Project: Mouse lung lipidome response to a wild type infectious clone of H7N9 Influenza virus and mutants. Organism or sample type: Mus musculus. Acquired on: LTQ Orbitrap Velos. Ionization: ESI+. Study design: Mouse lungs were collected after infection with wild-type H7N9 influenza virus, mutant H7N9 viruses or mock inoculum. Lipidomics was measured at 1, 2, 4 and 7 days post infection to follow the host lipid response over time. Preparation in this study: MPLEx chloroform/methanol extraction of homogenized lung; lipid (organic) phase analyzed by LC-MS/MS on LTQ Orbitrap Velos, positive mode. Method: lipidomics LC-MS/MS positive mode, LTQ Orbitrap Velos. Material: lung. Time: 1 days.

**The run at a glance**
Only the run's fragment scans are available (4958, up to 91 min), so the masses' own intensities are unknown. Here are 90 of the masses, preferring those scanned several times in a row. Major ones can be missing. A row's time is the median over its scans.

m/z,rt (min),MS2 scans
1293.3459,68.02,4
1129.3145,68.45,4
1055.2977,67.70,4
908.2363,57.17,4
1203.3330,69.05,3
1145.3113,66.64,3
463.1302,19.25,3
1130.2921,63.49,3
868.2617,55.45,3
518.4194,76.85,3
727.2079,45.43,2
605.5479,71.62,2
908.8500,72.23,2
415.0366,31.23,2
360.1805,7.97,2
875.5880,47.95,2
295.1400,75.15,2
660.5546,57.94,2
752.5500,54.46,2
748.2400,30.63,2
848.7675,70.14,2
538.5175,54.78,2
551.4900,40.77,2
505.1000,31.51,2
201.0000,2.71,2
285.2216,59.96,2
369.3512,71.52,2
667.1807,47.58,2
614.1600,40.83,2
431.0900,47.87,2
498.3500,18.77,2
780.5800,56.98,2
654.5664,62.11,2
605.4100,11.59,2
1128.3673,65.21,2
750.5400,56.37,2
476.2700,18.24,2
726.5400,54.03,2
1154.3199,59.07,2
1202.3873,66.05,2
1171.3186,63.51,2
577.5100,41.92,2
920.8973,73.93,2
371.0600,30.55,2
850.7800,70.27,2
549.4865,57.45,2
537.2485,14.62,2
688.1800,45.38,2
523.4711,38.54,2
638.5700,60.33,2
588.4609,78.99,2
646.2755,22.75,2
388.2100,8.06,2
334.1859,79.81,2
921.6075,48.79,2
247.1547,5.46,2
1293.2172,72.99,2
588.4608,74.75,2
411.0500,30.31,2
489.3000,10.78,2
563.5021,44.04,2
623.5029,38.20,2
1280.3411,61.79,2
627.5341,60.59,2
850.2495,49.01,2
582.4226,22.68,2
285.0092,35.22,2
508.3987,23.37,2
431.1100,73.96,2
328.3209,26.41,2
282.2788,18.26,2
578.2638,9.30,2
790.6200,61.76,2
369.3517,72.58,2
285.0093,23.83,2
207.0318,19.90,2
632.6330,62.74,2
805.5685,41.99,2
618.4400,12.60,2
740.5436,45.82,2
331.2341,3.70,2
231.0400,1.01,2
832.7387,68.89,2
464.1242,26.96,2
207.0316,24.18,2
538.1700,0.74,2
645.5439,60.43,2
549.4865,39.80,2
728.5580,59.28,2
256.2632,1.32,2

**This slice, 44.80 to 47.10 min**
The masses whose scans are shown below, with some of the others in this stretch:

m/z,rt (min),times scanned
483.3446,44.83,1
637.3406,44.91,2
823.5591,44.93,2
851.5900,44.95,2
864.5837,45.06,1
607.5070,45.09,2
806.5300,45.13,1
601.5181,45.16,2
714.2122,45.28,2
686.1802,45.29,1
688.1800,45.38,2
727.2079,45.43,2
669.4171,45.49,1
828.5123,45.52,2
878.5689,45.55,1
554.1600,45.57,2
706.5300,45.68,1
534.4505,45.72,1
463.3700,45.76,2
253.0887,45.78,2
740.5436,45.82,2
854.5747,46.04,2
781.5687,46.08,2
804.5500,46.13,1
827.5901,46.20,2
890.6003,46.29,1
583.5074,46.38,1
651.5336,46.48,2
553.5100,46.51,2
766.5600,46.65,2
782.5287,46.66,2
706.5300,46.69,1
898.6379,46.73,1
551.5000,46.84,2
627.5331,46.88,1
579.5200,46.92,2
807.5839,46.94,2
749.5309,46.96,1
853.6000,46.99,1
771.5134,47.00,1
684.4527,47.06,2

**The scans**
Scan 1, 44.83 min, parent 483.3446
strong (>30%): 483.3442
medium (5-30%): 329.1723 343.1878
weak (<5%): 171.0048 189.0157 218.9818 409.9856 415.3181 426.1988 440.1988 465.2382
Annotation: Likely formula C29H48O4 ([M+Na]+, ion C29H48NaO4+). Confidence 0.98. Class: Benzene and substituted derivatives.
Assigned peaks:
- m/z 483.3442 C29H48NaO4+ precursor
- m/z 415.3181 C25H44NaO3+ (C4H4O lost)
- m/z 343.1878 C19H28NaO4+ (C10H20 lost)
- m/z 329.1723 C18H26NaO4+ (C11H22 lost)
- m/z 189.0157 C8H6NaO4+
Structure candidates for C29H48O4 [M+Na]+, most likely first:
- 1-O-decyl 2-O-undecyl benzene-1,2-dicarboxylate, CCCCCCCCCCCOC(=O)c1ccccc1C(=O)OCCCCCCCCCC: 0.27
- 1-O-decyl 2-O-(9-methyldecyl) benzene-1,2-dicarboxylate, CCCCCCCCCCOC(=O)c1ccccc1C(=O)OCCCCCCCCC(C)C: 0.10
- CC(C)CCCCCCCCOC(=O)c1ccccc1C(=O)OCCCCCCCC(C)C: 0.07
- 2-O-(8-methylnonyl) 1-O-undecyl benzene-1,2-dicarboxylate, CCCCCCCCCCCOC(=O)c1ccccc1C(=O)OCCCCCCCC(C)C: 0.05
- something else: 0.51

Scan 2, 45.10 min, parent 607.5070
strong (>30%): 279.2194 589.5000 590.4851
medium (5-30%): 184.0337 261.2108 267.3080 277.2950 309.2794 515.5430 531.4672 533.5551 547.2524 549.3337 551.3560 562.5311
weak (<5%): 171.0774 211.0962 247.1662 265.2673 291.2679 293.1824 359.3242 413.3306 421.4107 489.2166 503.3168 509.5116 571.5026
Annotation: Ion formula probably C41H67O3+. Another ion of the same compound would help confirm this.

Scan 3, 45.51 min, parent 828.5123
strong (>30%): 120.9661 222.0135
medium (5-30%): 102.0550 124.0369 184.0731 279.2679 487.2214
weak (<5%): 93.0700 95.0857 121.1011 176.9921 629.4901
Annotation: Ion formula probably C45H76NNaO9P+. Confidence 0.58.
Assigned peaks:
- m/z 487.2214 C25H37NaO6P+
- m/z 279.2679 C19H35O+
- m/z 222.0135 C4H10NNaO6P+
- m/z 124.0369 C4H7NNaO2+
- m/z 102.0550 C4H8NO2+

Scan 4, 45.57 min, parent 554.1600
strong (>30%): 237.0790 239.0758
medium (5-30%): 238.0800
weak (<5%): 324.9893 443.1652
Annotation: Tentative formulas, best first: C19H34NNaO14P+, score 0.11. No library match.

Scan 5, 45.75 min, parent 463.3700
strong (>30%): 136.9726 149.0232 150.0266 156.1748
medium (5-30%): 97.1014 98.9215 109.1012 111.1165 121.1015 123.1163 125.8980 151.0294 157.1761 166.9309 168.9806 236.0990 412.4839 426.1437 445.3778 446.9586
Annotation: Low-mass fragments fit 156.1748 C10H22N+, 123.1163 C9H15+, 121.1015 C9H13+, 111.1165 C8H15+, 109.1012 C8H13+, 97.1014 C7H13+. No confident formula. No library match.

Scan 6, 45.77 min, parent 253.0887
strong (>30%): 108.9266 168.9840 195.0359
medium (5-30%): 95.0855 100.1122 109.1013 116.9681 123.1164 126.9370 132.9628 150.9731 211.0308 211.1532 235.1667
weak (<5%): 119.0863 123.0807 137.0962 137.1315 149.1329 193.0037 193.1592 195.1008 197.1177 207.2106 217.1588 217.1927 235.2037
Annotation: Low-mass fragments fit 123.1164 C9H15+, 109.1013 C8H13+, 95.0855 C7H11+. No confident formula. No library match.

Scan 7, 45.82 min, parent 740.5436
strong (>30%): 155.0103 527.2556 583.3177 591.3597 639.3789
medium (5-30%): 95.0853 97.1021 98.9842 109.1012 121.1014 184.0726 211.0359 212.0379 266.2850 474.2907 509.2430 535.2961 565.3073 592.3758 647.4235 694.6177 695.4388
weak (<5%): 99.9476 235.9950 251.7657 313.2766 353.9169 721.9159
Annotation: Low-mass fragments fit 121.1014 C9H13+, 109.1012 C8H13+, 95.0853 C7H11+. No confident formula. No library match.

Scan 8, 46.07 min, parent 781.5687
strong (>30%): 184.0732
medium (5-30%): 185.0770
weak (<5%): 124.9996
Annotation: Likely the lipid PS 34:0 (C40H78NO10P, [M+NH4]+). This scan alone may not settle the call. Confidence 0.71.
Assigned peaks:
- m/z 184.0732 C5H15NO4P+

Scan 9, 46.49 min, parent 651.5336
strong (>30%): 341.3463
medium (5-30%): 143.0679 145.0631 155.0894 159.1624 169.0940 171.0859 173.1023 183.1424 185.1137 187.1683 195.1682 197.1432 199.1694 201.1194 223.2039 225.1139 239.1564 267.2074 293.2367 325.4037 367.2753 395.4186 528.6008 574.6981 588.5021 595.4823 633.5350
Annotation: Composition C43H71O4+; not identified further. This scan alone may not settle the call. Much of the strong signal is not assigned to this ion.

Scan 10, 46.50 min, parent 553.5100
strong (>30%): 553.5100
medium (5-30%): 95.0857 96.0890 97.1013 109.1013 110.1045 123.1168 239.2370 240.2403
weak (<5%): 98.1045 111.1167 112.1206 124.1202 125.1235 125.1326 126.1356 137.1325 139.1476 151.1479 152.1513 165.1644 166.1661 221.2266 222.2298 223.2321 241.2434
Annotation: Low-mass fragments fit 165.1644 C12H21+, 151.1479 C11H19+, 137.1325 C10H17+, 125.1326 C9H17+, 123.1168 C9H15+, 111.1167 C8H15+, 109.1013 C8H13+, 97.1013 C7H13+, 95.0857 C7H11+. No confident formula. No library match.

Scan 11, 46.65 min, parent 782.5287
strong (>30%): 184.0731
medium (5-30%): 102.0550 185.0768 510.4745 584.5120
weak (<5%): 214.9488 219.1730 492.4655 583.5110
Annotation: Ion formula probably C43H77NO9P+.
Assigned peaks:
- m/z 184.0731 C5H15NO4P+
- m/z 102.0550 C4H8NO2+

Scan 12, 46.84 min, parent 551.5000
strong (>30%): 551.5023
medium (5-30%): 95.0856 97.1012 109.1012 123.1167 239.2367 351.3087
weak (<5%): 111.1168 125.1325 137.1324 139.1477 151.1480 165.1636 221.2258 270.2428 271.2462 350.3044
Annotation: Composition C35H67O4+; not identified further. Confidence 1.00. Class: Glycerolipids.
Assigned peaks:
- m/z 551.5023 C35H67O4+ precursor
- m/z 239.2367 C16H31O+
- m/z 221.2258 C16H29+
- m/z 165.1636 C12H21+
- m/z 151.1480 C11H19+
- m/z 139.1477 C10H19+
- m/z 137.1324 C10H17+
- m/z 125.1325 C9H17+
- m/z 123.1167 C9H15+
- m/z 111.1168 C8H15+
- m/z 109.1012 C8H13+
- m/z 97.1012 C7H13+
- m/z 95.0856 C7H11+

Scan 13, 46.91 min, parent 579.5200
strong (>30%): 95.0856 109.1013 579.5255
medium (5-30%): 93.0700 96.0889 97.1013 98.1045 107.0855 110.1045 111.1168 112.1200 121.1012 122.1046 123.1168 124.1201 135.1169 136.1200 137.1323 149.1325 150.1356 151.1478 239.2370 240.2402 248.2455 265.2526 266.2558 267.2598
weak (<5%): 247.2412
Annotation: Low-mass fragments fit 151.1478 C11H19+, 149.1325 C11H17+, 137.1323 C10H17+, 135.1169 C10H15+, 123.1168 C9H15+, 121.1012 C9H13+, 111.1168 C8H15+, 109.1013 C8H13+, 107.0855 C8H11+, 97.1013 C7H13+, 95.0856 C7H11+, 93.0700 C7H9+. No confident formula. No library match.

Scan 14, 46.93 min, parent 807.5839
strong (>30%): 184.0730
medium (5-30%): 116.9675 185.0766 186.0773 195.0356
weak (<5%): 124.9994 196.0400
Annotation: Likely the lipid PC 34:2;O2 (C42H80NO10P, [M+NH4]+). Confidence 0.79.
Assigned peaks:
- m/z 184.0730 C5H15NO4P+

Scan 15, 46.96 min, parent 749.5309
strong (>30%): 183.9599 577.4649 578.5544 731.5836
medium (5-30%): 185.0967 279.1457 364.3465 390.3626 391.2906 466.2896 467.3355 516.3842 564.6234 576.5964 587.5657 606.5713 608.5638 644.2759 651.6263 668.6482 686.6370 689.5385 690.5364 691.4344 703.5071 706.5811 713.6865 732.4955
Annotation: Ion formula probably C40H78O10P+. Another ion of the same compound would help confirm this.

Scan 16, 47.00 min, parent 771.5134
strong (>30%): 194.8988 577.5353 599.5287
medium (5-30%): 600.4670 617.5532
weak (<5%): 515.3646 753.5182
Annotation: Ion formula probably C42H76O10P+.
Assigned peaks:
- m/z 617.5532 C40H73O4+ (C2H3O6P lost)
- m/z 577.5353 C41H69O+

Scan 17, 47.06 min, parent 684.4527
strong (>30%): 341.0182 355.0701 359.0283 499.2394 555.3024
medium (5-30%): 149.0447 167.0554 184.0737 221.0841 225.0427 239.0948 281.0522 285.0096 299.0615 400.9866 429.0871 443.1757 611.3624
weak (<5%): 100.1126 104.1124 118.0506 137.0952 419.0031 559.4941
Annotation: Reads as siloxane background ion. Confidence 0.95.

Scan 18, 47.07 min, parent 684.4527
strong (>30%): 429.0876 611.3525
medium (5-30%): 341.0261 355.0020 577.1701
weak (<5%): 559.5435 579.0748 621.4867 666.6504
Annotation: Reads as siloxane background ion. This scan alone may not settle the call. Confidence 0.93.

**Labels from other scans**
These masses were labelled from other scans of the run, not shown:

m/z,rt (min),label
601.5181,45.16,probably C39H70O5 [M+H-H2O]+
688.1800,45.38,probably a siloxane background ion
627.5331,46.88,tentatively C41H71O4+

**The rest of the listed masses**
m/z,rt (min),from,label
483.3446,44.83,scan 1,probably C29H48O4 [M+Na]+
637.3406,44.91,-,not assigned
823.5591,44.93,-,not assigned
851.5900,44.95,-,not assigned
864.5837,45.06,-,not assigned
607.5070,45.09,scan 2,tentatively C41H67O3+
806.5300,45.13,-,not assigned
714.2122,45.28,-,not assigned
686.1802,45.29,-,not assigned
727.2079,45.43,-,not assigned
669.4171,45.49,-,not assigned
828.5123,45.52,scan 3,tentatively C45H76NNaO9P+
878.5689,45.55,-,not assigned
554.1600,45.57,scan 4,not assigned
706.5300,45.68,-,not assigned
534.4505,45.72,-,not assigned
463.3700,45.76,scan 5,not assigned
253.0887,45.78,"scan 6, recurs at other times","not assigned (perhaps background, or a peak's tail)"
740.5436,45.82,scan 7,not assigned
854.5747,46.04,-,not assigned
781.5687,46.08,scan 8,"likely PS 34:0, C40H78NO10P [M+NH4]+"
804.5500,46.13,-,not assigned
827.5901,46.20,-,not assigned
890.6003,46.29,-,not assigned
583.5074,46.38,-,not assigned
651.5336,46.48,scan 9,probably C43H71O4+ (the spectrum may be mixed)
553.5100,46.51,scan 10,not assigned
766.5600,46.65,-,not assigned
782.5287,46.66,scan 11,tentatively C43H77NO9P+
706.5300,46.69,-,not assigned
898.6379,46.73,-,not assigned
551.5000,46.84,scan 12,C35H67O4+
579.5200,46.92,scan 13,not assigned
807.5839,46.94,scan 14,"likely PC 34:2;O2, C42H80NO10P [M+NH4]+"
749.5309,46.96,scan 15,tentatively C40H78O10P+
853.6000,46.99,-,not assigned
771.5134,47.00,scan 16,tentatively C42H76O10P+
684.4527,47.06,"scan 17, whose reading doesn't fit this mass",not assigned